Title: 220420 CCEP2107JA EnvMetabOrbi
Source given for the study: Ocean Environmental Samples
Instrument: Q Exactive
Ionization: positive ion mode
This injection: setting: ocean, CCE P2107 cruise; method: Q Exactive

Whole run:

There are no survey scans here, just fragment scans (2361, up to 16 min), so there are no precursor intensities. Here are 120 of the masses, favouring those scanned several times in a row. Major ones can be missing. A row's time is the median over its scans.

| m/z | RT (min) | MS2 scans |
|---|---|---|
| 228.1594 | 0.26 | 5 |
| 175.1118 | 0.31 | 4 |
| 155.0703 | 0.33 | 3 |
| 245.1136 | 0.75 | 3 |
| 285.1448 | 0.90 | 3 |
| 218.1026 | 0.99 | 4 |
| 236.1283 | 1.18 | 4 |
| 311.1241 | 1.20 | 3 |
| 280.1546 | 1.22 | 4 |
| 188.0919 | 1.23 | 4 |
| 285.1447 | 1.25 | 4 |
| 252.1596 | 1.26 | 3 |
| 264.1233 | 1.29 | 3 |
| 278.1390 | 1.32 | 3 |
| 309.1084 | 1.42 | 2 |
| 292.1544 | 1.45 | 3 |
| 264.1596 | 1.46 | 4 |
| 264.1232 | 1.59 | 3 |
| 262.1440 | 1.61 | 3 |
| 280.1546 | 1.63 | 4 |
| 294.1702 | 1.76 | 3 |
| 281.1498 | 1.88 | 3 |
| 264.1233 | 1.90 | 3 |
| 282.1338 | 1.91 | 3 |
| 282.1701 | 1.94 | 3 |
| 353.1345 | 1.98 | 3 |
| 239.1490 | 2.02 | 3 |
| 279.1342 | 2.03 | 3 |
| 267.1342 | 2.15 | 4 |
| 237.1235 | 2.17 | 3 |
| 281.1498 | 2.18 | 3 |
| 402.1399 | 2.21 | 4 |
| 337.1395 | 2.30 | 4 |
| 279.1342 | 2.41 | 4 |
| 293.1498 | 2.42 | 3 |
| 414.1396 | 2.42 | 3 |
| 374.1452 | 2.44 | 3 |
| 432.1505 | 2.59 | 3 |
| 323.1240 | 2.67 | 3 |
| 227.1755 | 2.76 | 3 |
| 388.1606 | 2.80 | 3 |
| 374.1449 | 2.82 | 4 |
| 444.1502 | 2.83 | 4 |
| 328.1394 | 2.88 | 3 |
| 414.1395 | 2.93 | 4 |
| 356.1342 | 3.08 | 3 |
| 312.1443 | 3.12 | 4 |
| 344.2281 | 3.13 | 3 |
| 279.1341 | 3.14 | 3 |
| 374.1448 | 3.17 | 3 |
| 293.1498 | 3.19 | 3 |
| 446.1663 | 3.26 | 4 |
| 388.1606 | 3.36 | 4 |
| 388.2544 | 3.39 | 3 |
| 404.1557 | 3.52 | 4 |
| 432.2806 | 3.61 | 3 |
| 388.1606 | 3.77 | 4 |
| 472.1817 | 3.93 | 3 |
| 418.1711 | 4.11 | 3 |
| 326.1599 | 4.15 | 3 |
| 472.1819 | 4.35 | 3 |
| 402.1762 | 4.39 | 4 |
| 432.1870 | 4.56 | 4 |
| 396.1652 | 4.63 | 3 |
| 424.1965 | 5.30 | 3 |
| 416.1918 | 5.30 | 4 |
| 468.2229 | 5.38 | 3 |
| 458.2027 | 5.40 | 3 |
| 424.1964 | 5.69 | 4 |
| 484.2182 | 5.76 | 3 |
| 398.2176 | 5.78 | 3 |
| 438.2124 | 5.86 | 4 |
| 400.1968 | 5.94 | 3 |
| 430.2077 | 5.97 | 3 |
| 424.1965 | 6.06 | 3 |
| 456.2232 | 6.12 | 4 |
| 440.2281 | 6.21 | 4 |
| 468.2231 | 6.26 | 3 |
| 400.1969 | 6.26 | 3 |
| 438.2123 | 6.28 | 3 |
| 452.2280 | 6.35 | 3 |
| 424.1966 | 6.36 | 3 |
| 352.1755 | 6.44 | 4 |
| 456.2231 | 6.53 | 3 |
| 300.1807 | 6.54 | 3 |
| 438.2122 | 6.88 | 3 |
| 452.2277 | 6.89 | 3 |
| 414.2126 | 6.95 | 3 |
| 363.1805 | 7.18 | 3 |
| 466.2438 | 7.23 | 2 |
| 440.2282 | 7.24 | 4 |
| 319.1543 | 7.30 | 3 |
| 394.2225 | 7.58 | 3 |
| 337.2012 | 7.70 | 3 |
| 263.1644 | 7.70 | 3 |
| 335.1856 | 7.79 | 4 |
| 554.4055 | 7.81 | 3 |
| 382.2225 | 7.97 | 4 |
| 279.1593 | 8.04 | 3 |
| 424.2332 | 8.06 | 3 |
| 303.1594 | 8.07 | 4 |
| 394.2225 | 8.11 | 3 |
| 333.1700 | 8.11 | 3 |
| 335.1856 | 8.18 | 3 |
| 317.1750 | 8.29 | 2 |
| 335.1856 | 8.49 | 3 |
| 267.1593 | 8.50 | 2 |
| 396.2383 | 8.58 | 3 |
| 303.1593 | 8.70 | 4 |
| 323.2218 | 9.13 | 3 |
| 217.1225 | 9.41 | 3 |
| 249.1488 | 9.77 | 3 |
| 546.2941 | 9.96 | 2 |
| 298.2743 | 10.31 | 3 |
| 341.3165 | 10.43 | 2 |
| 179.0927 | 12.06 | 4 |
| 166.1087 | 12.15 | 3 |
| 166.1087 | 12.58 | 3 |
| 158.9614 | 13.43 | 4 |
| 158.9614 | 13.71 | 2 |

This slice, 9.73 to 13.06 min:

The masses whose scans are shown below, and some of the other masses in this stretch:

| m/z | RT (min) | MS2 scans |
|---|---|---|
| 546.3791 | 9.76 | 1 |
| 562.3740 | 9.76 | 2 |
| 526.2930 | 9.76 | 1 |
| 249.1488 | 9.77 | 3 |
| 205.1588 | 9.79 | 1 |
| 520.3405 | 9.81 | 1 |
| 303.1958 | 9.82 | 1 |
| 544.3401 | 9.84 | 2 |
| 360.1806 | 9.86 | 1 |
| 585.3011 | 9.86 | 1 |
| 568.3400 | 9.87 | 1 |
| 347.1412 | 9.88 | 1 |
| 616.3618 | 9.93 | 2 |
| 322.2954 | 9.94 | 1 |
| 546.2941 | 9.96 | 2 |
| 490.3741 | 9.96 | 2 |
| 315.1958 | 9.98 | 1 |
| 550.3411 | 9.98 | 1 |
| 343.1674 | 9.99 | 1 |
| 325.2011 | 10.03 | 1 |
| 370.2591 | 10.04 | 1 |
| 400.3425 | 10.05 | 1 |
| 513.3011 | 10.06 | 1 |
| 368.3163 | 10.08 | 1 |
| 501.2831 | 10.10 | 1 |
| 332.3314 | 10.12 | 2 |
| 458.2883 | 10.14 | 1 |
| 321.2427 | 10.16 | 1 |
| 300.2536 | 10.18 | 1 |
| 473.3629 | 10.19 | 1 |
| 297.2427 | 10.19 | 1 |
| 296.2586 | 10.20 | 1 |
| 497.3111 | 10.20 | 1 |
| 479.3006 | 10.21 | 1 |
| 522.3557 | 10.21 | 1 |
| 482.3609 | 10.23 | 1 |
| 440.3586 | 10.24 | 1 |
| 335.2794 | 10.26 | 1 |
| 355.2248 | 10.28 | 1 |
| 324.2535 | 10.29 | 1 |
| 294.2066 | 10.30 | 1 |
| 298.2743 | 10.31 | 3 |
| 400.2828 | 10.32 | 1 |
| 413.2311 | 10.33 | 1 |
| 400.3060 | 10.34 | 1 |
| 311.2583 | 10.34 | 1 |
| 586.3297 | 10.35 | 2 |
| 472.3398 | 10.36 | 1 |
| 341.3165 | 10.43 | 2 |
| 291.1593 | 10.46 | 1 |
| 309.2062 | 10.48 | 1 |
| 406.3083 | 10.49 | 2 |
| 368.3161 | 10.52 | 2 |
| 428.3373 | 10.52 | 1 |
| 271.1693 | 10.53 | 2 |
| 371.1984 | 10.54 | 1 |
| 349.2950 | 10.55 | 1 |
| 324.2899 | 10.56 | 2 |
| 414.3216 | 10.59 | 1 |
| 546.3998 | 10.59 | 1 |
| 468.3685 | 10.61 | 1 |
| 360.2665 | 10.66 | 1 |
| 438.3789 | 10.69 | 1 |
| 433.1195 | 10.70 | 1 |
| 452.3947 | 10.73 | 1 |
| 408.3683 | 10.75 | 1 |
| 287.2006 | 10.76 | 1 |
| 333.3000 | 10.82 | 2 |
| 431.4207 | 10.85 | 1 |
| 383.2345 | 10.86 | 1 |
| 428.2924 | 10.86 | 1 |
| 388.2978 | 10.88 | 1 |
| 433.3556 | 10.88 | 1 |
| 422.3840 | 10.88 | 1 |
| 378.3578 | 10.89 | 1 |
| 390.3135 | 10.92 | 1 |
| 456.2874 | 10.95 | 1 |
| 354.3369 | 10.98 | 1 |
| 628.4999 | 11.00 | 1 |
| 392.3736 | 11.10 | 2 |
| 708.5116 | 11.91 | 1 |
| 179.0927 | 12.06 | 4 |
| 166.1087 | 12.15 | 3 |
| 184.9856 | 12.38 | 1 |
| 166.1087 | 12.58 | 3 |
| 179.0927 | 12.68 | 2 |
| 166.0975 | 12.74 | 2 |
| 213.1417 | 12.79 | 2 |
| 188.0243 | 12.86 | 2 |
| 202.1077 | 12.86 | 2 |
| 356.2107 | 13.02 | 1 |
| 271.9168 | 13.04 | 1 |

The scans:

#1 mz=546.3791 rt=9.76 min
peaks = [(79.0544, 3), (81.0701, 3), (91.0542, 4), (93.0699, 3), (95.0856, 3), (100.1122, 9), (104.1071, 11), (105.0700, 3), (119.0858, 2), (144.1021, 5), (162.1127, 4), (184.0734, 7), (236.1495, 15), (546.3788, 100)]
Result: Fragments are those of a lyso-DGTS or lyso-DGTA betaine lipid. Mass fits LDGTS 22:6, C32H51NO6, as [M+H]+. Double-bond position and branching are not determined.
Peaks: 79.0544 = C6H7+; 81.0701 = C6H9+; 91.0542 = C7H7+; 93.0699 = C7H9+; 95.0856 = C7H11+; 100.1122 = C6H14N+; 105.0700 = C8H9+; 119.0858 = C9H11+; 144.1021 = C7H14NO2+; 162.1127 = C7H16NO3+; 236.1495 = C10H22NO5+; 546.3788 = C32H52NO6+ (precursor)

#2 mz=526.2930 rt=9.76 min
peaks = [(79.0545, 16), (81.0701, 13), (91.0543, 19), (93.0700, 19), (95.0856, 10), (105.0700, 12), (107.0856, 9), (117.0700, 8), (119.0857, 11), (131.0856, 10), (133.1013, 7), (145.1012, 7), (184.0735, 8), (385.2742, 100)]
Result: Composition C27H45NO7P+; not identified further. Likely class: Glycerophospholipids.
Peaks: 79.0545 = C6H7+; 81.0701 = C6H9+; 91.0543 = C7H7+; 93.0700 = C7H9+; 95.0856 = C7H11+; 105.0700 = C8H9+; 107.0856 = C8H11+; 117.0700 = C9H9+; 119.0857 = C9H11+; 131.0856 = C10H11+; 184.0735 = C5H15NO4P+; 385.2742 = C25H37O3+

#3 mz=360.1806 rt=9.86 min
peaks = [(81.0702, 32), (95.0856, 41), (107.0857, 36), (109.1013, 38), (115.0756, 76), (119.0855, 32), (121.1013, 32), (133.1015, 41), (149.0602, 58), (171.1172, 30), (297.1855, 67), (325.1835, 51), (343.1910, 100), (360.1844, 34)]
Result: Composition C20H26NO5+; not identified further.
Peaks: 81.0702 = C6H9+; 95.0856 = C7H11+; 107.0857 = C8H11+; 109.1013 = C8H13+; 115.0756 = C6H11O2+; 119.0855 = C9H11+; 121.1013 = C9H13+; 149.0602 = C9H9O2+; 171.1172 = C13H15+; 360.1844 = C20H26NO5+ (precursor)

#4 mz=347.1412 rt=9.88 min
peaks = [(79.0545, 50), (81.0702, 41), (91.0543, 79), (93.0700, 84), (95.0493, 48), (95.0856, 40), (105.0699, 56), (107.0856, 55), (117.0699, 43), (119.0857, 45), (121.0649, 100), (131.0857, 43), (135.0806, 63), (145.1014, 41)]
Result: By mass alone: 135.0806 C9H11O+, 131.0857 C10H11+, 121.0649 C8H9O+, 119.0857 C9H11+, 117.0699 C9H9+, 107.0856 C8H11+, 105.0699 C8H9+, 95.0856 C7H11+, 95.0493 C6H7O+, 93.0700 C7H9+, 91.0543 C7H7+, 81.0702 C6H9+, 79.0545 C6H7+. Often a marker: 91.0543 (benzyl or tropylium); isomers are possible. Tentative formulas, best first: C19H24O4P+ 0.46; C20H24ClO3+ 0.20.

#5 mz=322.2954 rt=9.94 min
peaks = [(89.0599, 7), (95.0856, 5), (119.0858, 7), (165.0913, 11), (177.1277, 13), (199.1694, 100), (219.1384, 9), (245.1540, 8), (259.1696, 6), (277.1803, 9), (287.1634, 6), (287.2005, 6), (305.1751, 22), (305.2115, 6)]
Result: Best ion formula, uncertain: C17H40NO4+. This spectrum alone may not be enough to confirm it. Some main peaks are unassigned, so the spectrum may be mixed.

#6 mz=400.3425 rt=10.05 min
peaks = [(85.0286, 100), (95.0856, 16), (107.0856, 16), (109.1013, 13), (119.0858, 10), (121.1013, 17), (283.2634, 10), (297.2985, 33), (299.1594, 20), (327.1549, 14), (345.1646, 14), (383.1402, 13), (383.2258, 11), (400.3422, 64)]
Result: Best ion formula, uncertain: C23H46NO4+. Likely class: Fatty Acyls.
Peaks: 85.0286 = C4H5O2+; 95.0856 = C7H11+; 107.0856 = C8H11+; 109.1013 = C8H13+; 119.0858 = C9H11+; 121.1013 = C9H13+; 283.2634 = C18H35O2+; 400.3422 = C23H46NO4+ (precursor)

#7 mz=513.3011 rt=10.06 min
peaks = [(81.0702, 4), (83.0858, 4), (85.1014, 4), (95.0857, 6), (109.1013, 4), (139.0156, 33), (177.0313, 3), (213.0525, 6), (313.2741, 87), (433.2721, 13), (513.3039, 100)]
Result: By mass alone: 95.0857 C7H11+. Tentative formulas, best first: C29H46NaO4S+ 0.10.

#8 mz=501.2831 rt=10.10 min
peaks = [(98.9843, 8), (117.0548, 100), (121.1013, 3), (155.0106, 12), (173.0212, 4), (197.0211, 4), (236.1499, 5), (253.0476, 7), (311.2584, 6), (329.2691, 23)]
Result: A weak lead: LPG 16:0;O, C22H45O10P, [M+H]+.
Peaks: 98.9843 = H4O4P+; 117.0548 = C5H9O3+; 155.0106 = C3H8O5P+; 173.0212 = C3H10O6P+; 253.0476 = C8H14O7P+; 311.2584 = C19H35O3+; 329.2691 = C19H37O4+

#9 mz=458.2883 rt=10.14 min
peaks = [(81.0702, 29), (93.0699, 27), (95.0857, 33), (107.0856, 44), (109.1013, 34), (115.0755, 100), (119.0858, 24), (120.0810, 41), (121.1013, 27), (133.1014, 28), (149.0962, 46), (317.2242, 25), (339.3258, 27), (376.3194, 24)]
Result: By mass alone: 149.0962 C10H13O+, 121.1013 C9H13+, 120.0810 C8H10N+, 119.0858 C9H11+, 115.0755 C6H11O2+, 109.1013 C8H13+, 107.0856 C8H11+, 95.0857 C7H11+, 93.0699 C7H9+, 81.0702 C6H9+. Often a marker: 120.0810 (phenylalanine immonium); isomers are possible. Tentative formulas, best first: C20H45NO8P+ 0.14.

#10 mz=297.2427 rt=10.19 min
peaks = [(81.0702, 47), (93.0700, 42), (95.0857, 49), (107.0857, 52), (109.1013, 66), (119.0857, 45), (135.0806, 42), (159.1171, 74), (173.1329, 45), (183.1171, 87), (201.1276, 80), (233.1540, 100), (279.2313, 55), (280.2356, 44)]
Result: Composition C18H33O3+; not identified further.
Peaks: 81.0702 = C6H9+; 93.0700 = C7H9+; 95.0857 = C7H11+; 107.0857 = C8H11+; 109.1013 = C8H13+; 119.0857 = C9H11+; 135.0806 = C9H11O+; 159.1171 = C12H15+; 279.2313 = C18H31O2+ loss of H2O

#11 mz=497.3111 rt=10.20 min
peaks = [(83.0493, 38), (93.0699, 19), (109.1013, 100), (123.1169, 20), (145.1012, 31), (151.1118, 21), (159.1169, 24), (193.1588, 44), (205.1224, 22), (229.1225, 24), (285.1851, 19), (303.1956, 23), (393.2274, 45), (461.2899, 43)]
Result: Composition C27H45O8+; not identified further.
Peaks: 83.0493 = C5H7O+; 93.0699 = C7H9+; 109.1013 = C8H13+; 123.1169 = C9H15+; 151.1118 = C10H15O+; 159.1169 = C12H15+; 193.1588 = C13H21O+; 205.1224 = C13H17O2+; 229.1225 = C15H17O2+; 303.1956 = C19H27O3+; 393.2274 = C22H33O6+; 461.2899 = C27H41O6+ loss of 2 H2O

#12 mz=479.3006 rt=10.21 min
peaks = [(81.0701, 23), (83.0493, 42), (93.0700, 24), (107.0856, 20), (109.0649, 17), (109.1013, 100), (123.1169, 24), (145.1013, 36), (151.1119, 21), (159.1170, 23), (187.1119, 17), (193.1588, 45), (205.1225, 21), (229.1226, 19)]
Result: Composition C27H43O7+; not identified further.
Peaks: 81.0701 = C6H9+; 83.0493 = C5H7O+; 93.0700 = C7H9+; 107.0856 = C8H11+; 109.0649 = C7H9O+; 109.1013 = C8H13+; 123.1169 = C9H15+; 151.1119 = C10H15O+; 159.1170 = C12H15+; 187.1119 = C13H15O+; 193.1588 = C13H21O+; 205.1225 = C13H17O2+; 229.1226 = C15H17O2+

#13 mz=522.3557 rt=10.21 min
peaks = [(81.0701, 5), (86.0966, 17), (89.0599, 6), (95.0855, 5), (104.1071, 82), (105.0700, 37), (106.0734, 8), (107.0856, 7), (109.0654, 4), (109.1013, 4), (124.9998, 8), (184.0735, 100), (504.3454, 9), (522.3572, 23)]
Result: Level 3: LPC 18:1 | C26H52NO7P | [M+H]+.
Peaks: 81.0701 = C6H9+; 86.0966 = C5H12N+; 95.0855 = C7H11+; 104.1071 = C5H14NO+; 105.0700 = C8H9+; 107.0856 = C8H11+; 109.1013 = C8H13+; 124.9998 = C2H6O4P+; 184.0735 = C5H15NO4P+; 504.3454 = C26H51NO6P+ loss of H2O; 522.3572 = C26H53NO7P+ (precursor)

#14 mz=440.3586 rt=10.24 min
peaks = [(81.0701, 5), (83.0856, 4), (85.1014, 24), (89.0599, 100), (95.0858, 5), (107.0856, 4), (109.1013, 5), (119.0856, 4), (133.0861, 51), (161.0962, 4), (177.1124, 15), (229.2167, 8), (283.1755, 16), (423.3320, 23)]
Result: Likely formula C22H46O7 ([M+NH4]+, ion C22H50NO7+). Likely class: Organooxygen compounds.
Candidates for C22H46O7 [M+NH4]+, with the chance of each: CCCCCCCCCCOCCOCCOCCOCCOCCOCCO (0.44); CC(C)CCCCCCCOCCOCCOCCOCCOCCOCCO (0.05); not listed (0.51)
Peaks: 81.0701 = C6H9+; 83.0856 = C6H11+; 85.1014 = C6H13+; 89.0599 = C4H9O2+; 95.0858 = C7H11+; 107.0856 = C8H11+; 109.1013 = C8H13+; 161.0962 = C11H13O+; 177.1124 = C8H17O4+; 229.2167 = C14H29O2+; 283.1755 = C12H27O7+; 423.3320 = C22H47O7+ loss of NH3

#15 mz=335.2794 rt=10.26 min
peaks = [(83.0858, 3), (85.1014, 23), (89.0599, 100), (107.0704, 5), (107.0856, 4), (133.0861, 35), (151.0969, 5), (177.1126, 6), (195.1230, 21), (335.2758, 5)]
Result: Likely formula C18H38O5 ([M+H]+, ion C18H39O5+). Likely class: Organooxygen compounds.
Peaks: 85.1014 = C6H13+; 107.0704 = C4H11O3+; 151.0969 = C6H15O4+; 195.1230 = C8H19O5+; 335.2758 = C18H39O5+ (precursor)

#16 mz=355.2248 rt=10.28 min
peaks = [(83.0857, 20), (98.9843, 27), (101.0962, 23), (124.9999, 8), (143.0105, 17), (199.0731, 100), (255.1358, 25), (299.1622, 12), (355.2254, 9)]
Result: Likely formula C16H35O6P ([M+H]+, ion C16H36O6P+). Likely class: Organic phosphoric acids and derivatives.
Candidates for C16H35O6P [M+H]+, with the chance of each: CCCCOCCOP(=O)(OCCCC)OCCOCCCC (in silico) (0.22); not listed (0.78)
Peaks: 83.0857 = C6H11+; 98.9843 = H4O4P+; 101.0962 = C6H13O+; 124.9999 = C2H6O4P+; 143.0105 = C2H8O5P+; 199.0731 = C6H16O5P+; 255.1358 = C10H24O5P+; 299.1622 = C12H28O6P+ loss of C4H8; 355.2254 = C16H36O6P+ (precursor)

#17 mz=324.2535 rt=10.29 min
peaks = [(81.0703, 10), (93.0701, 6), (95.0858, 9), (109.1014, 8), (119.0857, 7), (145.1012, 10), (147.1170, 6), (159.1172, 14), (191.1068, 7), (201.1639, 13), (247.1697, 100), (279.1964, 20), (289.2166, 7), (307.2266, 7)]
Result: Composition C19H34NO3+; not identified further.
Peaks: 81.0703 = C6H9+; 93.0701 = C7H9+; 95.0858 = C7H11+; 109.1014 = C8H13+; 119.0857 = C9H11+; 147.1170 = C11H15+; 159.1172 = C12H15+; 247.1697 = C16H23O2+; 279.1964 = C17H27O3+ loss of C2H7N; 289.2166 = C19H29O2+ loss of H2O + NH3; 307.2266 = C19H31O3+ loss of NH3

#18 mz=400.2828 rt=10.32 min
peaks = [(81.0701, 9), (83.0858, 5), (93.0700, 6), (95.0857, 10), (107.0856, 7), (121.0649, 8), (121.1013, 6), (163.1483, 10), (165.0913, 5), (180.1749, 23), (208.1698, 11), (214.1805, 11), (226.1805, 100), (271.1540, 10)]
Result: By mass alone: 165.0913 C10H13O2+, 163.1483 C12H19+, 121.1013 C9H13+, 121.0649 C8H9O+, 107.0856 C8H11+, 95.0857 C7H11+, 93.0700 C7H9+, 83.0858 C6H11+, 81.0701 C6H9+.

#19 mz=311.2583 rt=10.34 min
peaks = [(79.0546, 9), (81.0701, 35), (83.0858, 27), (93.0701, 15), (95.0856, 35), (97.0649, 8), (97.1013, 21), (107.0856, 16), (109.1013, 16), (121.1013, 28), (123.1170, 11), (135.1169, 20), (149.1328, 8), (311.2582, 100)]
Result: Composition C19H35O3+; not identified further. Likely class: Glycerolipids.
Peaks: 79.0546 = C6H7+; 81.0701 = C6H9+; 83.0858 = C6H11+; 93.0701 = C7H9+; 95.0856 = C7H11+; 97.0649 = C6H9O+; 97.1013 = C7H13+; 107.0856 = C8H11+; 109.1013 = C8H13+; 121.1013 = C9H13+; 123.1170 = C9H15+; 135.1169 = C10H15+; 149.1328 = C11H17+; 311.2582 = C19H35O3+ (precursor)

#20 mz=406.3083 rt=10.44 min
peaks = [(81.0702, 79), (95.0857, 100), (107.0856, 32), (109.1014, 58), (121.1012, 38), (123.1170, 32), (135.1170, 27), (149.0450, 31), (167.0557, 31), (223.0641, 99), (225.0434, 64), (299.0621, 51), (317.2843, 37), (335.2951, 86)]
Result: By mass alone: 149.0450 C5H9O5+, 135.1170 C10H15+, 123.1170 C9H15+, 121.1012 C9H13+, 109.1014 C8H13+, 107.0856 C8H11+, 95.0857 C7H11+, 81.0702 C6H9+.

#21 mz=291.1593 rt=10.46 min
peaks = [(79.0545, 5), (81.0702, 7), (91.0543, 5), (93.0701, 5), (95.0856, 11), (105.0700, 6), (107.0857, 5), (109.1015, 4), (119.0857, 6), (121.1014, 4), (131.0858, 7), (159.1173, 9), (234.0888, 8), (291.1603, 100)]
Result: Likely formula C17H22O4 ([M+H]+, ion C17H23O4+).
Peaks: 79.0545 = C6H7+; 81.0702 = C6H9+; 91.0543 = C7H7+; 93.0701 = C7H9+; 95.0856 = C7H11+; 105.0700 = C8H9+; 107.0857 = C8H11+; 109.1015 = C8H13+; 119.0857 = C9H11+; 121.1014 = C9H13+; 131.0858 = C10H11+; 159.1173 = C12H15+; 234.0888 = C13H14O4+•; 291.1603 = C17H23O4+ (precursor)

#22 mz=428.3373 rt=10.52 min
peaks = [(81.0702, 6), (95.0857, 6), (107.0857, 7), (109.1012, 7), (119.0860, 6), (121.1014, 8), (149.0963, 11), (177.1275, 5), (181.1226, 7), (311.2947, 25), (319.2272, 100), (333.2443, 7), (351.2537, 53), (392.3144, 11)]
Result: Best ion formula, uncertain: C24H46NO5+. May be an in-source fragment. Some main peaks are unassigned, so the spectrum may be mixed.

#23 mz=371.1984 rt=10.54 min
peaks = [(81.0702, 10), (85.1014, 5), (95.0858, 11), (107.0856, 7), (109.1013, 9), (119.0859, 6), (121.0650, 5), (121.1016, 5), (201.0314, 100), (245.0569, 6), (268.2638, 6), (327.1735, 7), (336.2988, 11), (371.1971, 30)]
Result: By mass alone: 121.1016 C9H13+, 121.0650 C8H9O+, 119.0859 C9H11+, 109.1013 C8H13+, 107.0856 C8H11+, 95.0858 C7H11+, 85.1014 C6H13+, 81.0702 C6H9+. Tentative formulas, best first: C19H32O5P+ 0.18.

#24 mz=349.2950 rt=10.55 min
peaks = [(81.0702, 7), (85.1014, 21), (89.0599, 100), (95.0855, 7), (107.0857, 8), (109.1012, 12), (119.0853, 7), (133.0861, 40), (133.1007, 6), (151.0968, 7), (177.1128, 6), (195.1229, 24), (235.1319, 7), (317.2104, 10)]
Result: [M+H]+ of C19H40O5; a weak lead is 2-[2-[2-(2-undecoxyethoxy)ethoxy]ethoxy]ethanol, CCCCCCCCCCCOCCOCCOCCOCCO or something close to it. Likely class: Organooxygen compounds.
Peaks: 81.0702 = C6H9+; 85.1014 = C6H13+; 95.0855 = C7H11+; 107.0857 = C8H11+; 109.1012 = C8H13+; 119.0853 = C9H11+; 151.0968 = C6H15O4+; 195.1229 = C8H19O5+

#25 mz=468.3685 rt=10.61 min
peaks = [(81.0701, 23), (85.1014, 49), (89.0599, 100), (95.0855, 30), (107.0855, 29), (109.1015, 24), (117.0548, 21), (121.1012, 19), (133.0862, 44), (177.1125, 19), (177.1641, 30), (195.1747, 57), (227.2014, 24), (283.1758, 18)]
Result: Likely formula C27H46O5 ([M+NH4]+, ion C27H50NO5+).
Peaks: 81.0701 = C6H9+; 85.1014 = C6H13+; 95.0855 = C7H11+; 107.0855 = C8H11+; 109.1015 = C8H13+; 117.0548 = C5H9O3+; 121.1012 = C9H13+; 177.1641 = C13H21+; 195.1747 = C13H23O+; 227.2014 = C14H27O2+

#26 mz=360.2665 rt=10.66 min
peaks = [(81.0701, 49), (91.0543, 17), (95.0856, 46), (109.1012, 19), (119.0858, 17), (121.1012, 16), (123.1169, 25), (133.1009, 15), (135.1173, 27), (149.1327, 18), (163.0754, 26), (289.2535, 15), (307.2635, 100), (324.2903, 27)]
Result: Precursor loses HCl to 324.2903. By mass alone: 149.1327 C11H17+, 135.1173 C10H15+, 123.1169 C9H15+, 121.1012 C9H13+, 119.0858 C9H11+, 109.1012 C8H13+, 95.0856 C7H11+, 91.0543 C7H7+, 81.0701 C6H9+. Often a marker: 91.0543 (benzyl or tropylium); isomers are possible.

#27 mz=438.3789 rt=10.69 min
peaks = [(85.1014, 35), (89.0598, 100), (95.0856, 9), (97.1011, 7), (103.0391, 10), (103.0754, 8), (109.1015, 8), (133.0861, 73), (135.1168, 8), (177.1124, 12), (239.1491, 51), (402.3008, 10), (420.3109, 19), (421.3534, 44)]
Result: Likely formula C23H48O6 ([M+NH4]+, ion C23H52NO6+). Likely class: Organooxygen compounds.
Candidates for C23H48O6 [M+NH4]+, with the chance of each: 2-[2-[2-[2-(2-tridecoxyethoxy)ethoxy]ethoxy]ethoxy]ethanol, CCCCCCCCCCCCCOCCOCCOCCOCCOCCO (0.38); not listed (0.62)
Peaks: 85.1014 = C6H13+; 95.0856 = C7H11+; 97.1011 = C7H13+; 103.0391 = C4H7O3+; 103.0754 = C5H11O2+; 109.1015 = C8H13+; 135.1168 = C10H15+; 239.1491 = C10H23O6+; 421.3534 = C23H49O6+ loss of NH3

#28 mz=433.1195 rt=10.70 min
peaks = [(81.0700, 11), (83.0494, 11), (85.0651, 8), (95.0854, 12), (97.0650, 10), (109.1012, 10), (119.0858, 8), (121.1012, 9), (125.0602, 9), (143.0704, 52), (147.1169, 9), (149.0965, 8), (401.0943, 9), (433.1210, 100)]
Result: Precursor loses CH4O to 401.0943. By mass alone: 149.0965 C10H13O+, 147.1169 C11H15+, 143.0704 C7H11O3+, 125.0602 C7H9O2+, 121.1012 C9H13+, 119.0858 C9H11+, 109.1012 C8H13+, 97.0650 C6H9O+, 95.0854 C7H11+, 85.0651 C5H9O+, 83.0494 C5H7O+, 81.0700 C6H9+.

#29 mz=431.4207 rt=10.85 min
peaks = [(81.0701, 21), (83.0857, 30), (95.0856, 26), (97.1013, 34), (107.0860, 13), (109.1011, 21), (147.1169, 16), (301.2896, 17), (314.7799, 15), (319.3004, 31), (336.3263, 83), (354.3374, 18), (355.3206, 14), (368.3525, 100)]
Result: Best ion formula, uncertain: C25H55N2O3+.
Peaks: 81.0701 = C6H9+; 83.0857 = C6H11+; 95.0856 = C7H11+; 97.1013 = C7H13+; 107.0860 = C8H11+; 109.1011 = C8H13+; 147.1169 = C11H15+; 336.3263 = C22H42NO+; 354.3374 = C22H44NO2+; 368.3525 = C23H46NO2+

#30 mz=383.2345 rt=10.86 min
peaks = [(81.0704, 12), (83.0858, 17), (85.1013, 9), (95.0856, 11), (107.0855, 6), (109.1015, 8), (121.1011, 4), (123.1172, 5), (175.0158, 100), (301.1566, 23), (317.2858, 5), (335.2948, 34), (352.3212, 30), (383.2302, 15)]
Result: By mass alone: 109.1015 C8H13+, 107.0855 C8H11+, 95.0856 C7H11+, 85.1013 C6H13+, 83.0858 C6H11+, 81.0704 C6H9+.

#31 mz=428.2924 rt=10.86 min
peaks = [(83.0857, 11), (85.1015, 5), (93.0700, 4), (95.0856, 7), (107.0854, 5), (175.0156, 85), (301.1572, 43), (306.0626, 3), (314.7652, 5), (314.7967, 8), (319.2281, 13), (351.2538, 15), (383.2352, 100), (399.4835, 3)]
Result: Precursor loses C2H7N to 383.2352. By mass alone: 95.0856 C7H11+, 85.1015 C6H13+, 83.0857 C6H11+. Tentative formulas, best first: C23H43NO4P+ 0.41.

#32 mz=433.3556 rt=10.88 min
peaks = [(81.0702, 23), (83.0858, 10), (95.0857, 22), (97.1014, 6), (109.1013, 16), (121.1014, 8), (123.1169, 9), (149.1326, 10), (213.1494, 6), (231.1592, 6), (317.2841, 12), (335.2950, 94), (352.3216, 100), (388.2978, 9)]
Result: By mass alone: 149.1326 C11H17+, 123.1169 C9H15+, 121.1014 C9H13+, 109.1013 C8H13+, 97.1014 C7H13+, 95.0857 C7H11+, 83.0858 C6H11+, 81.0702 C6H9+.

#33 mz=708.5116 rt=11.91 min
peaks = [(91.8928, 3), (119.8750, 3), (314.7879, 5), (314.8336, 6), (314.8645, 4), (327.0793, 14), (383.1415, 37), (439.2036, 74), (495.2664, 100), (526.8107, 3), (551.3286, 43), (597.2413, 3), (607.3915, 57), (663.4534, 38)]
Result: Precursor loses C2H7N to 663.4534. Tentative formulas, best first: C44H71NO4P+ 0.24.

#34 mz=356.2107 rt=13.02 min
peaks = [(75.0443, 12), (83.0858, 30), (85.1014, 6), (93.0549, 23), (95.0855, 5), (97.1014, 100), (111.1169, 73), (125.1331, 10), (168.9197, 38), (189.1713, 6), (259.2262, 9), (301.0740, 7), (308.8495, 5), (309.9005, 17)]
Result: By mass alone: 125.1331 C9H17+, 111.1169 C8H15+, 97.1014 C7H13+, 93.0549 C3H9O3+, 85.1014 C6H13+, 83.0858 C6H11+, 75.0443 C3H7O2+.

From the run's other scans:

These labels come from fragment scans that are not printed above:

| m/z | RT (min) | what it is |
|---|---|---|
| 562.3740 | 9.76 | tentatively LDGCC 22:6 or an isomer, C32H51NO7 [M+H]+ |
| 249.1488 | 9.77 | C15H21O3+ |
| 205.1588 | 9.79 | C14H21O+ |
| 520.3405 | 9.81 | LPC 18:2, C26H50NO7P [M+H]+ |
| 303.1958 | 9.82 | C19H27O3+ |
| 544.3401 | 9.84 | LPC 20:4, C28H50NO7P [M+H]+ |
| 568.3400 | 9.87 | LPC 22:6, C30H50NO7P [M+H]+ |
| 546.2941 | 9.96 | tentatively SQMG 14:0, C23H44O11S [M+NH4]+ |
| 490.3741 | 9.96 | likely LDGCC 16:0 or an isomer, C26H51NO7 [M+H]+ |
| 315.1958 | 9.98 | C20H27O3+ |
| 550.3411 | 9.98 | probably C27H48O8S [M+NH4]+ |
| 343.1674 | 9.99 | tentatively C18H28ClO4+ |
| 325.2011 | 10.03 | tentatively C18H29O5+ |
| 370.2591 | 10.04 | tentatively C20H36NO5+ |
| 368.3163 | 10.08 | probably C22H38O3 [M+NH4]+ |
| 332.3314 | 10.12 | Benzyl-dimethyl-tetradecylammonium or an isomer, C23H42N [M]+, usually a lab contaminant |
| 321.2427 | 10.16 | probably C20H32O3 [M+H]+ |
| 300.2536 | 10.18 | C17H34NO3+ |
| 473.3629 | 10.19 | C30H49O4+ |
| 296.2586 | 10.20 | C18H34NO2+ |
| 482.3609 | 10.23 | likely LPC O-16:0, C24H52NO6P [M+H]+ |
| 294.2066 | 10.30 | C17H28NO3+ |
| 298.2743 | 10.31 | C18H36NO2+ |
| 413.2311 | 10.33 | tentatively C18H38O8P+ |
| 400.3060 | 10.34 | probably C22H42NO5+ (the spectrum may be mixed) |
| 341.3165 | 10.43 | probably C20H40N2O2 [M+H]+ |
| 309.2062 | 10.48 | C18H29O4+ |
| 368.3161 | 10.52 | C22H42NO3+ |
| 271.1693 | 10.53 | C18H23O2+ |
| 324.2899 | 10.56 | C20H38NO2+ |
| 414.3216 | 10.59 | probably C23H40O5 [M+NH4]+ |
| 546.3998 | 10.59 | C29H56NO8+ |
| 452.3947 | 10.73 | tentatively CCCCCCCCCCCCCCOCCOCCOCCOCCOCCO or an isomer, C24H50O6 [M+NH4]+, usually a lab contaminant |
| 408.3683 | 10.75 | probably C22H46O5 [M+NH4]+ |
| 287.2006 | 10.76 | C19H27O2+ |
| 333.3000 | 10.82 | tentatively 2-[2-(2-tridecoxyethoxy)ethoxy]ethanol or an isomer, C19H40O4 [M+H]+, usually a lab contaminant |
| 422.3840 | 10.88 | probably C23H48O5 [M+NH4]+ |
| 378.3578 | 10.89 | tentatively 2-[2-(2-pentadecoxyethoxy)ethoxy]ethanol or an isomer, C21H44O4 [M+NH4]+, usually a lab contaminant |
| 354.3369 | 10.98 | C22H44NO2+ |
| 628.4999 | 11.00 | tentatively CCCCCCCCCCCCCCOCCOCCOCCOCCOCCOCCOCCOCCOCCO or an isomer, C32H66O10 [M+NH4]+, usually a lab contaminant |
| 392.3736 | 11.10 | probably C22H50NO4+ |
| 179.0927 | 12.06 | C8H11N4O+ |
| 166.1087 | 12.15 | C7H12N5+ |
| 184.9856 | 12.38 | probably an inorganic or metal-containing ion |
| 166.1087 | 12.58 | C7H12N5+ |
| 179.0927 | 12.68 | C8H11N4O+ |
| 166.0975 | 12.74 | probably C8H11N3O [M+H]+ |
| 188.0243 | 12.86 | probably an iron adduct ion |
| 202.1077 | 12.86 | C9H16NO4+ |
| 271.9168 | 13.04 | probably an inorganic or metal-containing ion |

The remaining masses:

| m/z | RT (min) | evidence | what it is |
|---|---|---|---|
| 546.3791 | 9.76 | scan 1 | LDGTS 22:6, C32H51NO6 [M+H]+ |
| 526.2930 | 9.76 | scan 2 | C27H45NO7P+ |
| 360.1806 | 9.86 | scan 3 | C20H26NO5+ |
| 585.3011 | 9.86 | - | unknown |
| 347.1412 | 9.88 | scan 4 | unknown |
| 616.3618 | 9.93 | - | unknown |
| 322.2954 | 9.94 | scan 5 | tentatively C17H40NO4+ (the spectrum may be mixed) |
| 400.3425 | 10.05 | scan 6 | tentatively C23H46NO4+ |
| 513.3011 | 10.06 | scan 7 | unknown |
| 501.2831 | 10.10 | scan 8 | tentatively LPG 16:0;O, C22H45O10P [M+H]+ |
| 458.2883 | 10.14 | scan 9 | unknown |
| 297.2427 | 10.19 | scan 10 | C18H33O3+ |
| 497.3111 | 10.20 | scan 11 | C27H45O8+ |
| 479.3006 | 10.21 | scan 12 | C27H43O7+ |
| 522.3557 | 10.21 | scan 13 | LPC 18:1, C26H52NO7P [M+H]+ |
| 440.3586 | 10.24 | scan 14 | probably C22H46O7 [M+NH4]+ |
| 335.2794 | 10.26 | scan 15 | probably C18H38O5 [M+H]+ |
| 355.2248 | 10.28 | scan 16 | probably C16H35O6P [M+H]+ |
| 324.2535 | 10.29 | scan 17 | C19H34NO3+ |
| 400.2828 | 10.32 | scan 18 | unknown |
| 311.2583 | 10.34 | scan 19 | C19H35O3+ |
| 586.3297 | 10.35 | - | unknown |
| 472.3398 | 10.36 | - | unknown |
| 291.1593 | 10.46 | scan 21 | probably C17H22O4 [M+H]+ |
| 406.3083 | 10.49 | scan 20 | unknown |
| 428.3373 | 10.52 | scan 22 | tentatively C24H46NO5+ (the spectrum may be mixed) |
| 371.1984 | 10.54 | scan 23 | unknown |
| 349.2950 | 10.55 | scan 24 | tentatively 2-[2-[2-(2-undecoxyethoxy)ethoxy]ethoxy]ethanol or an isomer, C19H40O5 [M+H]+, usually a lab contaminant |
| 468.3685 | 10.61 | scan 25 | probably C27H46O5 [M+NH4]+ |
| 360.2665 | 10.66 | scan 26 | unknown |
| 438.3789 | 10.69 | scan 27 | probably C23H48O6 [M+NH4]+ |
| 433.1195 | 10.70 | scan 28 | unknown |
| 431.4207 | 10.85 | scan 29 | tentatively C25H55N2O3+ |
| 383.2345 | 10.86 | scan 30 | unknown |
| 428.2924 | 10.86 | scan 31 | unknown |
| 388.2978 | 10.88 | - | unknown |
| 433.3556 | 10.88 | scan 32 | unknown |
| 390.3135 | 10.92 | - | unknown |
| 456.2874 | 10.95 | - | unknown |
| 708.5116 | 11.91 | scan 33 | unknown |
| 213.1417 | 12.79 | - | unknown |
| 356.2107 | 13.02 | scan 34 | unknown |